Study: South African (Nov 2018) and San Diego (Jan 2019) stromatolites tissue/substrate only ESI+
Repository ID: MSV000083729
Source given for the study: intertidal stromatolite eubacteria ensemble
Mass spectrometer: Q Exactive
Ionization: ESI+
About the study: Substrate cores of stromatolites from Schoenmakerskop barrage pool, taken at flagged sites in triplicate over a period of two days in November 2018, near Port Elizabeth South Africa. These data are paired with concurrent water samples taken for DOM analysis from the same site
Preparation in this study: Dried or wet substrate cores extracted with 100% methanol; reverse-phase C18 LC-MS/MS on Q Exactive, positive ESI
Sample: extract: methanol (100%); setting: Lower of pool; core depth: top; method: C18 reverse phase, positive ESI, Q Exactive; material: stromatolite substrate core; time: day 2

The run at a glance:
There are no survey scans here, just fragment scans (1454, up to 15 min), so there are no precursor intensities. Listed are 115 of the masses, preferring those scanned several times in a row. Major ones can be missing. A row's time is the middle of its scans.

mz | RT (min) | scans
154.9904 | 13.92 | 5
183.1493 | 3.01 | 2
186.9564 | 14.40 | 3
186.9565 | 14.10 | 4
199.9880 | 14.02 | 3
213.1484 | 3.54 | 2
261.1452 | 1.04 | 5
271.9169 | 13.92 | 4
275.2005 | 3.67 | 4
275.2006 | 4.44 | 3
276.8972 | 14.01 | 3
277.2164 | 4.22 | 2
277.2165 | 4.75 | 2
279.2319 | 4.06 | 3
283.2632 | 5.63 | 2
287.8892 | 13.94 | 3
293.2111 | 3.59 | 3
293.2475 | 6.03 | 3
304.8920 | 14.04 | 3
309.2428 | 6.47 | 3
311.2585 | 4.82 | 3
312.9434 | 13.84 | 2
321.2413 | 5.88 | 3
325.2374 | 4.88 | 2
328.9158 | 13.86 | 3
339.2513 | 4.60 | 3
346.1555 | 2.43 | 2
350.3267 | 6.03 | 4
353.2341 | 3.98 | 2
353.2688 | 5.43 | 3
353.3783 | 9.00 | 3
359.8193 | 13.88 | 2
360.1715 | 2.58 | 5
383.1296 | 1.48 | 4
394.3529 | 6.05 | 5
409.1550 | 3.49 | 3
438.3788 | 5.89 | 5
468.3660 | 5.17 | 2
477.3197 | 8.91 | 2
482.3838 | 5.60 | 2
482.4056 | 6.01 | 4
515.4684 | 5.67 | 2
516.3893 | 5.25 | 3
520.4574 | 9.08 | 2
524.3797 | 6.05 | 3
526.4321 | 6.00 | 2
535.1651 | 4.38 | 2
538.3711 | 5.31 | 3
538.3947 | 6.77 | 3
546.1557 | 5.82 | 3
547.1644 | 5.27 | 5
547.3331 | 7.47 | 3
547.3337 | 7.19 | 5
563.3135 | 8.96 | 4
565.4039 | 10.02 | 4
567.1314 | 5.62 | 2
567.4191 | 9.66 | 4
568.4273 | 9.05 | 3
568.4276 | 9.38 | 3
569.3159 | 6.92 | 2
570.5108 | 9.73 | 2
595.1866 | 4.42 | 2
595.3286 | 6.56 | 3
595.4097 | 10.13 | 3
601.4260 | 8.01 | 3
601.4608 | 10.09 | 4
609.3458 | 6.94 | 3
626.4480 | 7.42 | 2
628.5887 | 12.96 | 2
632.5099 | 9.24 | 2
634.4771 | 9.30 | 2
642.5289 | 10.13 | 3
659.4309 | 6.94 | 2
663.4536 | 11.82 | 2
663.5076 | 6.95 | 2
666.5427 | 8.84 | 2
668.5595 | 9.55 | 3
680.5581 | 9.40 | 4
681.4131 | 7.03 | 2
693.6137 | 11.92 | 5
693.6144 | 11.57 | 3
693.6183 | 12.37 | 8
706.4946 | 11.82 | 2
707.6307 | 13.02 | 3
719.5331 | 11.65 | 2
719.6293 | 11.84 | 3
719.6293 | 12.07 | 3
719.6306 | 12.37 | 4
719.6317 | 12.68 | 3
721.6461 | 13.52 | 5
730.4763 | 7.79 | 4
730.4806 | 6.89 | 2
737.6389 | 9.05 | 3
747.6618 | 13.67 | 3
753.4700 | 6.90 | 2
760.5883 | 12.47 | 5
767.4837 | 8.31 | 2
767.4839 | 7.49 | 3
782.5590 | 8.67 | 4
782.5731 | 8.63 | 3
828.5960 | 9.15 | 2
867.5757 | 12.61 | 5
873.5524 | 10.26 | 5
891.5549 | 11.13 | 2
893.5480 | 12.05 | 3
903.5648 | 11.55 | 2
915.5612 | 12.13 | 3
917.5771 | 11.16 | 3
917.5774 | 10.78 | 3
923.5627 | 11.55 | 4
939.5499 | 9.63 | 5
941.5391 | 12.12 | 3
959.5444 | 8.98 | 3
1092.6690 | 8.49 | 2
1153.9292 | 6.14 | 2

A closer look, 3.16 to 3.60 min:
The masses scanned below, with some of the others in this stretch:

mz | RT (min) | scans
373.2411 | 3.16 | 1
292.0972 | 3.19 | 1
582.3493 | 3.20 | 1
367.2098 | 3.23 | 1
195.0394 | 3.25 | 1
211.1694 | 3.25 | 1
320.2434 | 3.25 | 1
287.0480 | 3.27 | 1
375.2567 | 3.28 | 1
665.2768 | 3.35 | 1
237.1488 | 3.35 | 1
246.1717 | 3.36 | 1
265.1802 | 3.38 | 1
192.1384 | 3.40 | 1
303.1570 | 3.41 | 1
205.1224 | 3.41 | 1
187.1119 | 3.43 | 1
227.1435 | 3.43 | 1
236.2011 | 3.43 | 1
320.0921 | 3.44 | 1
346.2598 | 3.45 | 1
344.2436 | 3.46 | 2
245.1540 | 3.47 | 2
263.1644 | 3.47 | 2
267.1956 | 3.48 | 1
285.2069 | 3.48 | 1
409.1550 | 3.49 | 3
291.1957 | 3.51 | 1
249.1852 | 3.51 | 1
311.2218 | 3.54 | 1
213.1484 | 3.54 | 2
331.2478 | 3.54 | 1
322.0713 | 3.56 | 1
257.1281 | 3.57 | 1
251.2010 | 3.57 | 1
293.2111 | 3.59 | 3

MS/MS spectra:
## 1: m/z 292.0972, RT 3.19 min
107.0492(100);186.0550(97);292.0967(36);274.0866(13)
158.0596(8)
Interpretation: Likely formula C18H13NO3 ([M+H]+, ion C18H14NO3+).
Fragment ions: 107.0492 = C7H7O+ | 158.0596 = C10H8NO+ | 186.0550 = C11H8NO2+ | 274.0866 = C18H12NO2+ (loss of H2O) | 292.0967 = precursor

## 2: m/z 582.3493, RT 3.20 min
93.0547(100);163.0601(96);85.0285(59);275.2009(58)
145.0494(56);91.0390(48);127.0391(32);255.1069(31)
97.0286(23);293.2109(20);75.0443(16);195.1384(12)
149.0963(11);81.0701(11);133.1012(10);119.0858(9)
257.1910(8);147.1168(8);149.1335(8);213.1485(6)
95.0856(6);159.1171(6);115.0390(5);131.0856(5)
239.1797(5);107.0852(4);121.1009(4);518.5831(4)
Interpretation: Likely formula C27H48O12 ([M+NH4]+, ion C27H52NO12+).
Fragment ions: 75.0443 = C3H7O2+ | 81.0701 = C6H9+ | 85.0285 = C4H5O2+ | 91.0390 = C3H7O3+ | 93.0547 = C3H9O3+ | 95.0856 = C7H11+ | 97.0286 = C5H5O2+ | 107.0852 = C8H11+ | 115.0390 = C5H7O3+ | 119.0858 = C9H11+ | 121.1009 = C9H13+ | 127.0391 = C6H7O3+ | 131.0856 = C10H11+ | 133.1012 = C10H13+ | 145.0494 = C6H9O4+ | 147.1168 = C11H15+ | 149.0963 = C10H13O+ | 149.1335 = C11H17+ | 159.1171 = C12H15+ | 163.0601 = C6H11O5+ | 195.1384 = C12H19O2+ | 213.1485 = C12H21O3+ | 239.1797 = C18H23+ | 255.1069 = C9H19O8+ | 257.1910 = C18H25O+ | 275.2009 = C18H27O2+ | 293.2109 = C18H29O3+

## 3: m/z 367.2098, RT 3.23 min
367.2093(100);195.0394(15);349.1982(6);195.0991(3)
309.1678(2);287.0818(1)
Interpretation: Tentative composition C18H32NaO6+. This scan alone may not settle the call.

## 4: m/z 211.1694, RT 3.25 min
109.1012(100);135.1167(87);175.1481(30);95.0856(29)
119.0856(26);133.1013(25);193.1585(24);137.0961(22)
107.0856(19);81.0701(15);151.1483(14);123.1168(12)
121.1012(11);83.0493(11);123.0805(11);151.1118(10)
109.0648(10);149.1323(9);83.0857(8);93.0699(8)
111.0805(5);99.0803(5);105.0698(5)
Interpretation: Composition C13H23O2+; not identified further.
Fragment ions: 81.0701 = C6H9+ | 83.0493 = C5H7O+ | 83.0857 = C6H11+ | 93.0699 = C7H9+ | 95.0856 = C7H11+ | 99.0803 = C6H11O+ | 105.0698 = C8H9+ | 107.0856 = C8H11+ | 109.0648 = C7H9O+ | 109.1012 = C8H13+ | 111.0805 = C7H11O+ | 121.1012 = C9H13+ (loss of C4H10O2) | 123.0805 = C8H11O+ (loss of C5H12O) | 123.1168 = C9H15+ (loss of C4H8O2) | 133.1013 = C10H13+ | 135.1167 = C10H15+ (loss of C3H8O2) | 137.0961 = C9H13O+ (loss of C4H10O) | 149.1323 = C11H17+ (loss of C2H6O2) | 151.1118 = C10H15O+ (loss of C3H8O) | 151.1483 = C11H19+ (loss of C2H4O2) | 175.1481 = C13H19+ (loss of 2 H2O) | 193.1585 = C13H21O+ (loss of H2O)

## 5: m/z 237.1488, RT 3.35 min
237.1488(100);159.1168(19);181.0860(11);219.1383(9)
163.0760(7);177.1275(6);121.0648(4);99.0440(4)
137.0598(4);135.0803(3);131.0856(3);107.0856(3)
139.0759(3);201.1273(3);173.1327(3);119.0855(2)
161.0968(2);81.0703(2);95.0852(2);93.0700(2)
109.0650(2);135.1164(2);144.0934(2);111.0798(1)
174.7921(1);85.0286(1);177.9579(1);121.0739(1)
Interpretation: Composition C14H21O3+; not identified further.
Fragment ions: 81.0703 = C6H9+ | 85.0286 = C4H5O2+ | 93.0700 = C7H9+ | 95.0852 = C7H11+ | 99.0440 = C5H7O2+ | 107.0856 = C8H11+ | 109.0650 = C7H9O+ | 111.0798 = C7H11O+ | 119.0855 = C9H11+ | 121.0648 = C8H9O+ | 131.0856 = C10H11+ | 135.0803 = C9H11O+ | 135.1164 = C10H15+ | 137.0598 = C8H9O2+ | 139.0759 = C8H11O2+ (loss of C6H10O) | 159.1168 = C12H15+ (loss of C2H6O3) | 161.0968 = C11H13O+ (loss of C3H8O2) | 163.0760 = C10H11O2+ (loss of C4H10O) | 173.1327 = C13H17+ (loss of CH2O2 + H2O) | 177.1275 = C12H17O+ (loss of C2H4O2) | 181.0860 = C10H13O3+ (loss of C4H8) | 201.1273 = C14H17O+ (loss of 2 H2O) | 219.1383 = C14H19O2+ (loss of H2O) | 237.1488 = precursor

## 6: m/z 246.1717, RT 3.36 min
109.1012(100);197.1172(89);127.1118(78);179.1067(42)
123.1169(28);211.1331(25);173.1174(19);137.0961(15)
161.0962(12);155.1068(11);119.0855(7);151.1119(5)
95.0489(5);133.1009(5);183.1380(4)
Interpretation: A weak lead: FA 11:2;O2 methyl ester, C12H20O4, [M+NH4]+.
Fragment ions: 95.0489 = C6H7O+ | 109.1012 = C8H13+ | 119.0855 = C9H11+ | 123.1169 = C9H15+ | 127.1118 = C8H15O+ | 133.1009 = C10H13+ | 137.0961 = C9H13O+ | 151.1119 = C10H15O+ | 155.1068 = C9H15O2+ (loss of C3H9NO2) | 161.0962 = C11H13O+ | 173.1174 = C9H17O3+ (loss of C3H7NO) | 179.1067 = C11H15O2+ | 183.1380 = C11H19O2+ (loss of CH5NO2) | 197.1172 = C11H17O3+ | 211.1331 = C12H19O3+ (loss of H2O + NH3)

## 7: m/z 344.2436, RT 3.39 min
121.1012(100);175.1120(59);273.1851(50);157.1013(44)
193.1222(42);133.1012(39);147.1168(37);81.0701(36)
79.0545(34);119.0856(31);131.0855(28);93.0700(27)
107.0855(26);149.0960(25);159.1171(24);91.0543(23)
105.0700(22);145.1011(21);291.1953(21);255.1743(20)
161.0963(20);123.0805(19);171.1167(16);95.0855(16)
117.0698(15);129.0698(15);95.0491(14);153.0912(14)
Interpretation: Likely formula C18H30O5 ([M+NH4]+, ion C18H34NO5+).
Fragment ions: 79.0545 = C6H7+ | 81.0701 = C6H9+ | 91.0543 = C7H7+ | 93.0700 = C7H9+ | 95.0491 = C6H7O+ | 95.0855 = C7H11+ | 105.0700 = C8H9+ | 107.0855 = C8H11+ | 117.0698 = C9H9+ | 119.0856 = C9H11+ | 121.1012 = C9H13+ | 123.0805 = C8H11O+ | 129.0698 = C10H9+ | 131.0855 = C10H11+ | 133.1012 = C10H13+ | 145.1011 = C11H13+ | 147.1168 = C11H15+ | 149.0960 = C10H13O+ | 153.0912 = C9H13O2+ | 157.1013 = C12H13+ | 159.1171 = C12H15+ | 161.0963 = C11H13O+ | 171.1167 = C13H15+ | 175.1120 = C12H15O+ | 255.1743 = C18H23O+ | 273.1851 = C18H25O2+ | 291.1953 = C18H27O3+ (loss of 2 H2O + NH3)

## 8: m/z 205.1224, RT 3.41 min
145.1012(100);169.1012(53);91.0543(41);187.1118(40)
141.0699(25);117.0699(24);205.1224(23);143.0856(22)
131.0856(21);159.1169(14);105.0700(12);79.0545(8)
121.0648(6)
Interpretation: Composition C13H17O2+; not identified further.
Fragment ions: 79.0545 = C6H7+ | 91.0543 = C7H7+ | 105.0700 = C8H9+ | 117.0699 = C9H9+ (loss of C4H8O2) | 121.0648 = C8H9O+ (loss of C5H8O) | 131.0856 = C10H11+ (loss of C3H6O2) | 141.0699 = C11H9+ | 143.0856 = C11H11+ (loss of C2H6O2) | 145.1012 = C11H13+ (loss of C2H4O2) | 159.1169 = C12H15+ (loss of CH2O2) | 169.1012 = C13H13+ (loss of 2 H2O) | 187.1118 = C13H15O+ (loss of H2O) | 205.1224 = precursor

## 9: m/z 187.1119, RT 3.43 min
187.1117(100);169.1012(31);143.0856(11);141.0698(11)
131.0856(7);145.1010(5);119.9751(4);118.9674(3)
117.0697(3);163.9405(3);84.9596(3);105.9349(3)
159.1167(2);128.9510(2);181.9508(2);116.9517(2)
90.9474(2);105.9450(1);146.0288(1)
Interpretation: Composition C13H15O+; not identified further.
Fragment ions: 117.0697 = C9H9+ (loss of C4H6O) | 131.0856 = C10H11+ (loss of C3H4O) | 141.0698 = C11H9+ (loss of C2H6O) | 143.0856 = C11H11+ (loss of C2H4O) | 145.1010 = C11H13+ (loss of C2H2O) | 159.1167 = C12H15+ (loss of CO) | 169.1012 = C13H13+ (loss of H2O) | 187.1117 = precursor

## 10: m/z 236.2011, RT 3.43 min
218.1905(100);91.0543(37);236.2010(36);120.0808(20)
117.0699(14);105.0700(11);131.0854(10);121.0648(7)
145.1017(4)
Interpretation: Likely formula C15H25NO ([M+H]+, ion C15H26NO+). Likely class: Benzene and substituted derivatives.
Fragment ions: 91.0543 = C7H7+ | 105.0700 = C8H9+ | 117.0699 = C9H9+ | 120.0808 = C8H10N+ | 121.0648 = C8H9O+ | 218.1905 = C15H24N+ (loss of H2O) | 236.2010 = precursor
Structure candidates for C15H25NO [M+H]+, most likely first: 2-amino-1-phenylnonan-3-ol, CCCCCCC(O)C(N)Cc1ccccc1 0.23 | 2-amino-7-methyl-1-phenyloctan-3-ol, CC(C)CCCC(O)C(N)Cc1ccccc1 0.04 | not listed 0.73

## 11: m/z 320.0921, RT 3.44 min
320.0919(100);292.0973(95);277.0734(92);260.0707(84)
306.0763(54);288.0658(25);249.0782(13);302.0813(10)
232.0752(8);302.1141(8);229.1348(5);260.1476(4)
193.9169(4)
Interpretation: Composition C19H14NO4+; not identified further.
Fragment ions: 232.0752 = C16H10NO+ (loss of C3H4O3) | 249.0782 = C16H11NO2+• | 260.0707 = C17H10NO2+ (loss of C2H4O2) | 277.0734 = C17H11NO3+• | 288.0658 = C18H10NO3+ (loss of CH4O) | 292.0973 = C18H14NO3+ (loss of CO) | 302.0813 = C19H12NO3+ (loss of H2O) | 306.0763 = C18H12NO4+ (loss of CH2) | 320.0919 = precursor

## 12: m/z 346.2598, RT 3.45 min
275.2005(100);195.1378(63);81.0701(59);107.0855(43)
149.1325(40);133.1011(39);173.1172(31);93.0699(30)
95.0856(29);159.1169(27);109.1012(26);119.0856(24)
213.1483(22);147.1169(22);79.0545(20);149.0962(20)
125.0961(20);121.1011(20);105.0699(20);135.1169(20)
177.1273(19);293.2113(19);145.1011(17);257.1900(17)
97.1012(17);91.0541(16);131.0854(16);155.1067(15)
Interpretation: Likely formula C18H32O5 ([M+NH4]+, ion C18H36NO5+). Likely class: Fatty Acyls.
Fragment ions: 79.0545 = C6H7+ | 81.0701 = C6H9+ | 91.0541 = C7H7+ | 93.0699 = C7H9+ | 95.0856 = C7H11+ | 97.1012 = C7H13+ | 105.0699 = C8H9+ | 107.0855 = C8H11+ | 109.1012 = C8H13+ | 119.0856 = C9H11+ | 121.1011 = C9H13+ | 125.0961 = C8H13O+ | 131.0854 = C10H11+ | 133.1011 = C10H13+ | 135.1169 = C10H15+ | 145.1011 = C11H13+ | 147.1169 = C11H15+ | 149.0962 = C10H13O+ | 149.1325 = C11H17+ | 155.1067 = C9H15O2+ | 159.1169 = C12H15+ | 173.1172 = C9H17O3+ | 177.1273 = C12H17O+ | 213.1483 = C12H21O3+ | 257.1900 = C18H25O+ | 275.2005 = C18H27O2+ | 293.2113 = C18H29O3+ (loss of 2 H2O + NH3)

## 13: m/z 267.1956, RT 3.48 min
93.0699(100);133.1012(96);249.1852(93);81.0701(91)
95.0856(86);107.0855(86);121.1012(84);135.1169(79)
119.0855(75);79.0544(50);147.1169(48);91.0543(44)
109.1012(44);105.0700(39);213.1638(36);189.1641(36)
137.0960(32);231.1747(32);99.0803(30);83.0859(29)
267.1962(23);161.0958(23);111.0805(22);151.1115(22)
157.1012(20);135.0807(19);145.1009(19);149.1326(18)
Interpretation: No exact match. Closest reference: FA 18:2;O3 ([M+H-2H2O]+ 293.2111), shifted by -26.0157 (-C2H2). Ion formula C16H27O3+. The link is tentative.
Fragment ions: 79.0544 = C6H7+ | 81.0701 = C6H9+ | 83.0859 = C6H11+ | 91.0543 = C7H7+ | 93.0699 = C7H9+ | 95.0856 = C7H11+ | 99.0803 = C6H11O+ | 105.0700 = C8H9+ | 107.0855 = C8H11+ | 109.1012 = C8H13+ | 111.0805 = C7H11O+ | 119.0855 = C9H11+ | 121.1012 = C9H13+ | 133.1012 = C10H13+ | 135.0807 = C9H11O+ | 135.1169 = C10H15+ | 137.0960 = C9H13O+ | 145.1009 = C11H13+ | 147.1169 = C11H15+ | 149.1326 = C11H17+ | 151.1115 = C10H15O+ | 213.1638 = C16H21+ (loss of 3 H2O) | 231.1747 = C16H23O+ (loss of 2 H2O) | 249.1852 = C16H25O2+ (loss of H2O) | 267.1962 = precursor

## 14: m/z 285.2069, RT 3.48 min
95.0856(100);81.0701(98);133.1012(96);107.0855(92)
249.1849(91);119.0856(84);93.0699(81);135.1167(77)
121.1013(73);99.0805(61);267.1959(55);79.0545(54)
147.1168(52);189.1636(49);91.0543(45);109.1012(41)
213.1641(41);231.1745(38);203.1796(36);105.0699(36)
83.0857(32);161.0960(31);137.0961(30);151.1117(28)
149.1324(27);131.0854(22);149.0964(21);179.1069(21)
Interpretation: Composition C16H29O4+; not identified further.
Fragment ions: 79.0545 = C6H7+ | 81.0701 = C6H9+ | 83.0857 = C6H11+ | 91.0543 = C7H7+ | 93.0699 = C7H9+ | 95.0856 = C7H11+ | 99.0805 = C6H11O+ | 105.0699 = C8H9+ | 107.0855 = C8H11+ | 109.1012 = C8H13+ | 119.0856 = C9H11+ | 121.1013 = C9H13+ | 131.0854 = C10H11+ | 133.1012 = C10H13+ | 135.1167 = C10H15+ | 137.0961 = C9H13O+ | 147.1168 = C11H15+ | 149.0964 = C10H13O+ | 149.1324 = C11H17+ | 151.1117 = C10H15O+ | 189.1636 = C14H21+ | 203.1796 = C15H23+ | 213.1641 = C16H21+ | 231.1745 = C16H23O+ (loss of 3 H2O) | 249.1849 = C16H25O2+ (loss of 2 H2O) | 267.1959 = C16H27O3+ (loss of H2O)

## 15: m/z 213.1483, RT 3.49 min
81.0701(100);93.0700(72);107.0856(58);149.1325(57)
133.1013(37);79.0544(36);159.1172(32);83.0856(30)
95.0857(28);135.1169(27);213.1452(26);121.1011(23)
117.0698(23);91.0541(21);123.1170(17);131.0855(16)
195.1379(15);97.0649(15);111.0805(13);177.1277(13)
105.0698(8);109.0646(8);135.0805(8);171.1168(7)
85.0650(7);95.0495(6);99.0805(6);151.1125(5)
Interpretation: Composition C12H21O3+; not identified further.
Fragment ions: 79.0544 = C6H7+ | 81.0701 = C6H9+ | 83.0856 = C6H11+ | 85.0650 = C5H9O+ | 91.0541 = C7H7+ | 93.0700 = C7H9+ | 95.0495 = C6H7O+ | 95.0857 = C7H11+ | 97.0649 = C6H9O+ | 99.0805 = C6H11O+ | 105.0698 = C8H9+ | 107.0856 = C8H11+ | 109.0646 = C7H9O+ | 111.0805 = C7H11O+ | 117.0698 = C9H9+ | 121.1011 = C9H13+ (loss of C3H8O3) | 123.1170 = C9H15+ (loss of C3H6O3) | 131.0855 = C10H11+ | 133.1013 = C10H13+ | 135.0805 = C9H11O+ | 135.1169 = C10H15+ (loss of C2H6O3) | 149.1325 = C11H17+ (loss of CH2O2 + H2O) | 151.1125 = C10H15O+ (loss of C2H6O2) | 159.1172 = C12H15+ (loss of 3 H2O) | 177.1277 = C12H17O+ (loss of 2 H2O) | 195.1379 = C12H19O2+ (loss of H2O)

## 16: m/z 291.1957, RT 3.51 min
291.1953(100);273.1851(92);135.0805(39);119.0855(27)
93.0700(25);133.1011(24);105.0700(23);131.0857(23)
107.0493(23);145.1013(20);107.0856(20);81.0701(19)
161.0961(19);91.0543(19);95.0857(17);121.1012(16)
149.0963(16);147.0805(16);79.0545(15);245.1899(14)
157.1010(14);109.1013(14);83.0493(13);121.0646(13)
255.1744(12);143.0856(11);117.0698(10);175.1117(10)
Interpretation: Appears at about the same time as scan 7, and together they fit one molecule, C18H30O5, as [M+NH4]+ there and [M+H-2H2O]+ here. The ion is then C18H27O3+.
Fragment ions: 79.0545 = C6H7+ | 81.0701 = C6H9+ | 83.0493 = C5H7O+ | 91.0543 = C7H7+ | 93.0700 = C7H9+ | 95.0857 = C7H11+ | 105.0700 = C8H9+ | 107.0493 = C7H7O+ | 107.0856 = C8H11+ | 109.1013 = C8H13+ | 117.0698 = C9H9+ | 119.0855 = C9H11+ | 121.0646 = C8H9O+ | 121.1012 = C9H13+ | 131.0857 = C10H11+ | 133.1011 = C10H13+ | 135.0805 = C9H11O+ | 143.0856 = C11H11+ | 145.1013 = C11H13+ | 147.0805 = C10H11O+ | 149.0963 = C10H13O+ | 157.1010 = C12H13+ | 161.0961 = C11H13O+ | 175.1117 = C12H15O+ | 245.1899 = C17H25O+ (loss of CH2O2) | 255.1744 = C18H23O+ (loss of 2 H2O) | 273.1851 = C18H25O2+ (loss of H2O) | 291.1953 = precursor

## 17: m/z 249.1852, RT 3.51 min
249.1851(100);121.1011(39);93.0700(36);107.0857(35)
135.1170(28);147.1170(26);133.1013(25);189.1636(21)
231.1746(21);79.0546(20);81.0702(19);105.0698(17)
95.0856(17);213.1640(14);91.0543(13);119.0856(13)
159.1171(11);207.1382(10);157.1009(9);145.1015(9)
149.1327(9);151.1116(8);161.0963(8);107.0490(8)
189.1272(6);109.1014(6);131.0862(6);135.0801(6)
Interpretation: Composition C16H25O2+; not identified further.
Fragment ions: 79.0546 = C6H7+ | 81.0702 = C6H9+ | 91.0543 = C7H7+ | 93.0700 = C7H9+ | 95.0856 = C7H11+ | 105.0698 = C8H9+ | 107.0490 = C7H7O+ | 107.0857 = C8H11+ | 109.1014 = C8H13+ | 119.0856 = C9H11+ | 121.1011 = C9H13+ | 131.0862 = C10H11+ | 133.1013 = C10H13+ | 135.0801 = C9H11O+ | 135.1170 = C10H15+ | 145.1015 = C11H13+ | 147.1170 = C11H15+ | 149.1327 = C11H17+ | 151.1116 = C10H15O+ (loss of C6H10O) | 159.1171 = C12H15+ (loss of C4H10O2) | 161.0963 = C11H13O+ (loss of C5H12O) | 189.1272 = C13H17O+ (loss of C3H8O) | 189.1636 = C14H21+ (loss of C2H4O2) | 207.1382 = C13H19O2+ (loss of C3H6) | 213.1640 = C16H21+ (loss of 2 H2O) | 231.1746 = C16H23O+ (loss of H2O) | 249.1851 = precursor

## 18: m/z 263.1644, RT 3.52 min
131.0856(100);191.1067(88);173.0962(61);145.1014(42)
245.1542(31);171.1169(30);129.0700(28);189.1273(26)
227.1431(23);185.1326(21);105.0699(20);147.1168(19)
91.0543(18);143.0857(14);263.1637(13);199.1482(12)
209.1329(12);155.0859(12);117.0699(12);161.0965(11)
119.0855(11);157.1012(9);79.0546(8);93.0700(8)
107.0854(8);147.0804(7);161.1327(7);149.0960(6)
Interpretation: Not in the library, but it fragments like parthenolide (C=C1C(=O)OC2C1CCC(C)=CCCC1(C)OC21) offset by +14.0157 = +CH2. Likely C16H22O3, observed as [M+H]+. Treat the relationship as a lead only.
Fragment ions: 79.0546 = C6H7+ | 91.0543 = C7H7+ | 93.0700 = C7H9+ | 105.0699 = C8H9+ | 107.0854 = C8H11+ | 117.0699 = C9H9+ | 119.0855 = C9H11+ | 129.0700 = C10H9+ | 131.0856 = C10H11+ | 143.0857 = C11H11+ | 145.1014 = C11H13+ | 147.0804 = C10H11O+ | 147.1168 = C11H15+ | 157.1012 = C12H13+ | 161.0965 = C11H13O+ | 161.1327 = C12H17+ | 171.1169 = C13H15+ (loss of C3H8O3) | 173.0962 = C12H13O+ (loss of C4H10O2) | 185.1326 = C14H17+ (loss of C2H6O3) | 189.1273 = C13H17O+ (loss of C3H6O2) | 191.1067 = C12H15O2+ (loss of C4H8O) | 199.1482 = C15H19+ (loss of CH2O2 + H2O) | 209.1329 = C16H17+ (loss of 3 H2O) | 227.1431 = C16H19O+ (loss of 2 H2O) | 245.1542 = C16H21O2+ (loss of H2O) | 263.1637 = precursor

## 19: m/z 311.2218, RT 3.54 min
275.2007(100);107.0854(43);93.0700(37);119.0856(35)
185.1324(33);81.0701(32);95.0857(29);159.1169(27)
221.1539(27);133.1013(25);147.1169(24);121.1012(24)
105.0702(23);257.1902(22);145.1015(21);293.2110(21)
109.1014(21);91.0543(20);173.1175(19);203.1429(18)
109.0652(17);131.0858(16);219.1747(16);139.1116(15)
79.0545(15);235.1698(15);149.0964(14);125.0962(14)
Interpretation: Composition C18H31O4+; not identified further. Likely class: Fatty Acyls.
Fragment ions: 79.0545 = C6H7+ | 81.0701 = C6H9+ | 91.0543 = C7H7+ | 93.0700 = C7H9+ | 95.0857 = C7H11+ | 105.0702 = C8H9+ | 107.0854 = C8H11+ | 109.0652 = C7H9O+ | 109.1014 = C8H13+ | 119.0856 = C9H11+ | 121.1012 = C9H13+ | 125.0962 = C8H13O+ | 131.0858 = C10H11+ | 133.1013 = C10H13+ | 139.1116 = C9H15O+ | 145.1015 = C11H13+ | 147.1169 = C11H15+ | 149.0964 = C10H13O+ | 159.1169 = C12H15+ | 173.1175 = C9H17O3+ | 219.1747 = C15H23O+ (loss of C3H8O3) | 221.1539 = C14H21O2+ (loss of C4H10O2) | 235.1698 = C15H23O2+ (loss of C3H8O2) | 257.1902 = C18H25O+ (loss of 3 H2O) | 275.2007 = C18H27O2+ (loss of 2 H2O) | 293.2110 = C18H29O3+ (loss of H2O)

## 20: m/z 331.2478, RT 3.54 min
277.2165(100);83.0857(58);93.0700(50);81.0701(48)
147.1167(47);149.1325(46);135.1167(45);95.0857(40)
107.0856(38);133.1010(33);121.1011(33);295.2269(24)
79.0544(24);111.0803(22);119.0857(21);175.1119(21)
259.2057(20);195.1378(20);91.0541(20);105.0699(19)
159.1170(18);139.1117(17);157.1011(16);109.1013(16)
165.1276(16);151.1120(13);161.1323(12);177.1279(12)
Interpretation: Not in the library, but it fragments like 13,14-dihydro Prostaglandin F1-alpha (CCCCCC(O)CCC1C(O)CC(O)C1CCCCCCC(=O)O) offset by -28.0313 = -C2H4. That gives C18H34O5 ([M+H]+). The formula is firmer than the structure.
Fragment ions: 79.0544 = C6H7+ | 81.0701 = C6H9+ | 83.0857 = C6H11+ | 91.0541 = C7H7+ | 93.0700 = C7H9+ | 95.0857 = C7H11+ | 105.0699 = C8H9+ | 107.0856 = C8H11+ | 109.1013 = C8H13+ | 119.0857 = C9H11+ | 121.1011 = C9H13+ | 133.1010 = C10H13+ | 135.1167 = C10H15+ | 147.1167 = C11H15+ | 149.1325 = C11H17+ | 157.1011 = C12H13+ | 159.1170 = C12H15+ | 161.1323 = C12H17+ | 259.2057 = C18H27O+ | 277.2165 = C18H29O2+ (loss of 3 H2O) | 295.2269 = C18H31O3+ (loss of 2 H2O)

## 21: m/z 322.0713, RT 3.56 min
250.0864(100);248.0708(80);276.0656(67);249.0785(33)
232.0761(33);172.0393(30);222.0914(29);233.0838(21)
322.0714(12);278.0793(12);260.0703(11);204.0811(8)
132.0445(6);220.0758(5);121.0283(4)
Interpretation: Likely formula C18H11NO5 ([M+H]+, ion C18H12NO5+).
Fragment ions: 121.0283 = C7H5O2+ | 132.0445 = C8H6NO+ | 172.0393 = C10H6NO2+ | 204.0811 = C15H10N+ | 220.0758 = C15H10NO+ | 222.0914 = C15H12NO+ (loss of C3O4) | 232.0761 = C16H10NO+ (loss of C2H2O4) | 233.0838 = C16H11NO+• | 248.0708 = C16H10NO2+ (loss of C2H2O3) | 249.0785 = C16H11NO2+• | 250.0864 = C16H12NO2+ (loss of C2O3) | 260.0703 = C17H10NO2+ (loss of CH2O3) | 276.0656 = C17H10NO3+ (loss of CH2O2) | 322.0714 = precursor

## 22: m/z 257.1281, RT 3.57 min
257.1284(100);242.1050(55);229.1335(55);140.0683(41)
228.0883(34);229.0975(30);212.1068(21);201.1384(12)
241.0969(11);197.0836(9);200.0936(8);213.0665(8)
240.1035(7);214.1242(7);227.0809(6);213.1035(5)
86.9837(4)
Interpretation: Composition C15H17N2O2+; not identified further.
Fragment ions: 197.0836 = C13H11NO+• | 200.0936 = C12H12N2O+• | 201.1384 = C13H17N2+ (loss of C2O2) | 212.1068 = C14H14NO+ (loss of CH3NO) | 213.0665 = C12H9N2O2+ (loss of C3H8) | 227.0809 = C13H11N2O2+ (loss of C2H6) | 229.0975 = C13H13N2O2+ (loss of C2H4) | 229.1335 = C14H17N2O+ (loss of CO) | 241.0969 = C14H13N2O2+ (loss of CH4) | 242.1050 = C14H14N2O2+• | 257.1284 = precursor

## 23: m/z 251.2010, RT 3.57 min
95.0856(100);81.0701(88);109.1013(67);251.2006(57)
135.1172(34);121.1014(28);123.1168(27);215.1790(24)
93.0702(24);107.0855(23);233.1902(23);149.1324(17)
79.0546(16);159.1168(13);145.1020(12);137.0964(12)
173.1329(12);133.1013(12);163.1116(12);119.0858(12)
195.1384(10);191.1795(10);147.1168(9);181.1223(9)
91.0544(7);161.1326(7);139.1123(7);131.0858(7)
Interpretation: Composition C16H27O2+; not identified further.
Fragment ions: 79.0546 = C6H7+ | 81.0701 = C6H9+ | 91.0544 = C7H7+ | 93.0702 = C7H9+ | 95.0856 = C7H11+ | 107.0855 = C8H11+ | 109.1013 = C8H13+ | 119.0858 = C9H11+ | 121.1014 = C9H13+ | 123.1168 = C9H15+ | 131.0858 = C10H11+ | 133.1013 = C10H13+ | 135.1172 = C10H15+ | 137.0964 = C9H13O+ | 139.1123 = C9H15O+ | 147.1168 = C11H15+ | 149.1324 = C11H17+ | 161.1326 = C12H17+ (loss of C4H10O2) | 163.1116 = C11H15O+ (loss of C5H12O) | 173.1329 = C13H17+ | 181.1223 = C11H17O2+ (loss of C5H10) | 191.1795 = C14H23+ (loss of C2H4O2) | 195.1384 = C12H19O2+ (loss of C4H8) | 215.1790 = C16H23+ (loss of 2 H2O) | 233.1902 = C16H25O+ (loss of H2O) | 251.2006 = precursor

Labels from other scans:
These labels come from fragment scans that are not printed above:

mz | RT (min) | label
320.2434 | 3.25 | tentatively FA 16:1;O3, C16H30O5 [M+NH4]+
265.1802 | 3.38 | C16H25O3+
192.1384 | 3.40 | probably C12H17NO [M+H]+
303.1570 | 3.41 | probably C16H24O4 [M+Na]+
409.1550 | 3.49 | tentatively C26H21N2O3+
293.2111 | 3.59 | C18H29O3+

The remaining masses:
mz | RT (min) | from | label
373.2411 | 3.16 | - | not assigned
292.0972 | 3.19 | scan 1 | probably C18H13NO3 [M+H]+
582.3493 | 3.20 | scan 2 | probably C27H48O12 [M+NH4]+
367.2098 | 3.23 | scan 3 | tentatively C18H32NaO6+
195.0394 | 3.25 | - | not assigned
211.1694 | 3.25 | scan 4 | C13H23O2+
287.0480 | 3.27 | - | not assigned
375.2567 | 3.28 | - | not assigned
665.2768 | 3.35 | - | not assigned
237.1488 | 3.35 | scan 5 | C14H21O3+
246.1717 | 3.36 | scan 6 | tentatively FA 11:2;O2 methyl ester, C12H20O4 [M+NH4]+
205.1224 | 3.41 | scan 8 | C13H17O2+
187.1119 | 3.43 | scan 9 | C13H15O+
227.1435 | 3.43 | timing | probably [M+H-2H2O]+ of the molecule that gives 263.1644 (C16H22O3)
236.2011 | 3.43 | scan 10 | probably C15H25NO [M+H]+
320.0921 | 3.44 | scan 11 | C19H14NO4+
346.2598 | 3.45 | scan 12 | probably C18H32O5 [M+NH4]+
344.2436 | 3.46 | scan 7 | probably C18H30O5 [M+NH4]+
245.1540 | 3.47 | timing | probably [M+H-H2O]+ of the molecule that gives 263.1644 (C16H22O3)
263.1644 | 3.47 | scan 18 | probably C16H22O3 [M+H]+
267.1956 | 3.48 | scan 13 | C16H27O3+
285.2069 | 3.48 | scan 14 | C16H29O4+
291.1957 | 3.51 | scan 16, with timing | probably [M+H-2H2O]+ of the molecule that gives 344.2436 (C18H30O5)
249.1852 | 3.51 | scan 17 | C16H25O2+
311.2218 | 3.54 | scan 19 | C18H31O4+
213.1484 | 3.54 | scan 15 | C12H21O3+
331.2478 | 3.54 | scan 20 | probably C18H34O5 [M+H]+
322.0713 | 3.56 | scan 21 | probably C18H11NO5 [M+H]+
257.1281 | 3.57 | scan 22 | C15H17N2O2+
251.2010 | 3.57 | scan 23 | C16H27O2+

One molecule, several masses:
- At 3.46 min, 2 masses probably come from one molecule, C18H30O5: 344.2436 [M+NH4]+ and 291.1957 [M+H-2H2O]+.
- At 3.47 min, 3 masses probably come from one molecule, C16H22O3: 263.1644 [M+H]+, 245.1540 [M+H-H2O]+ and 227.1435 [M+H-2H2O]+.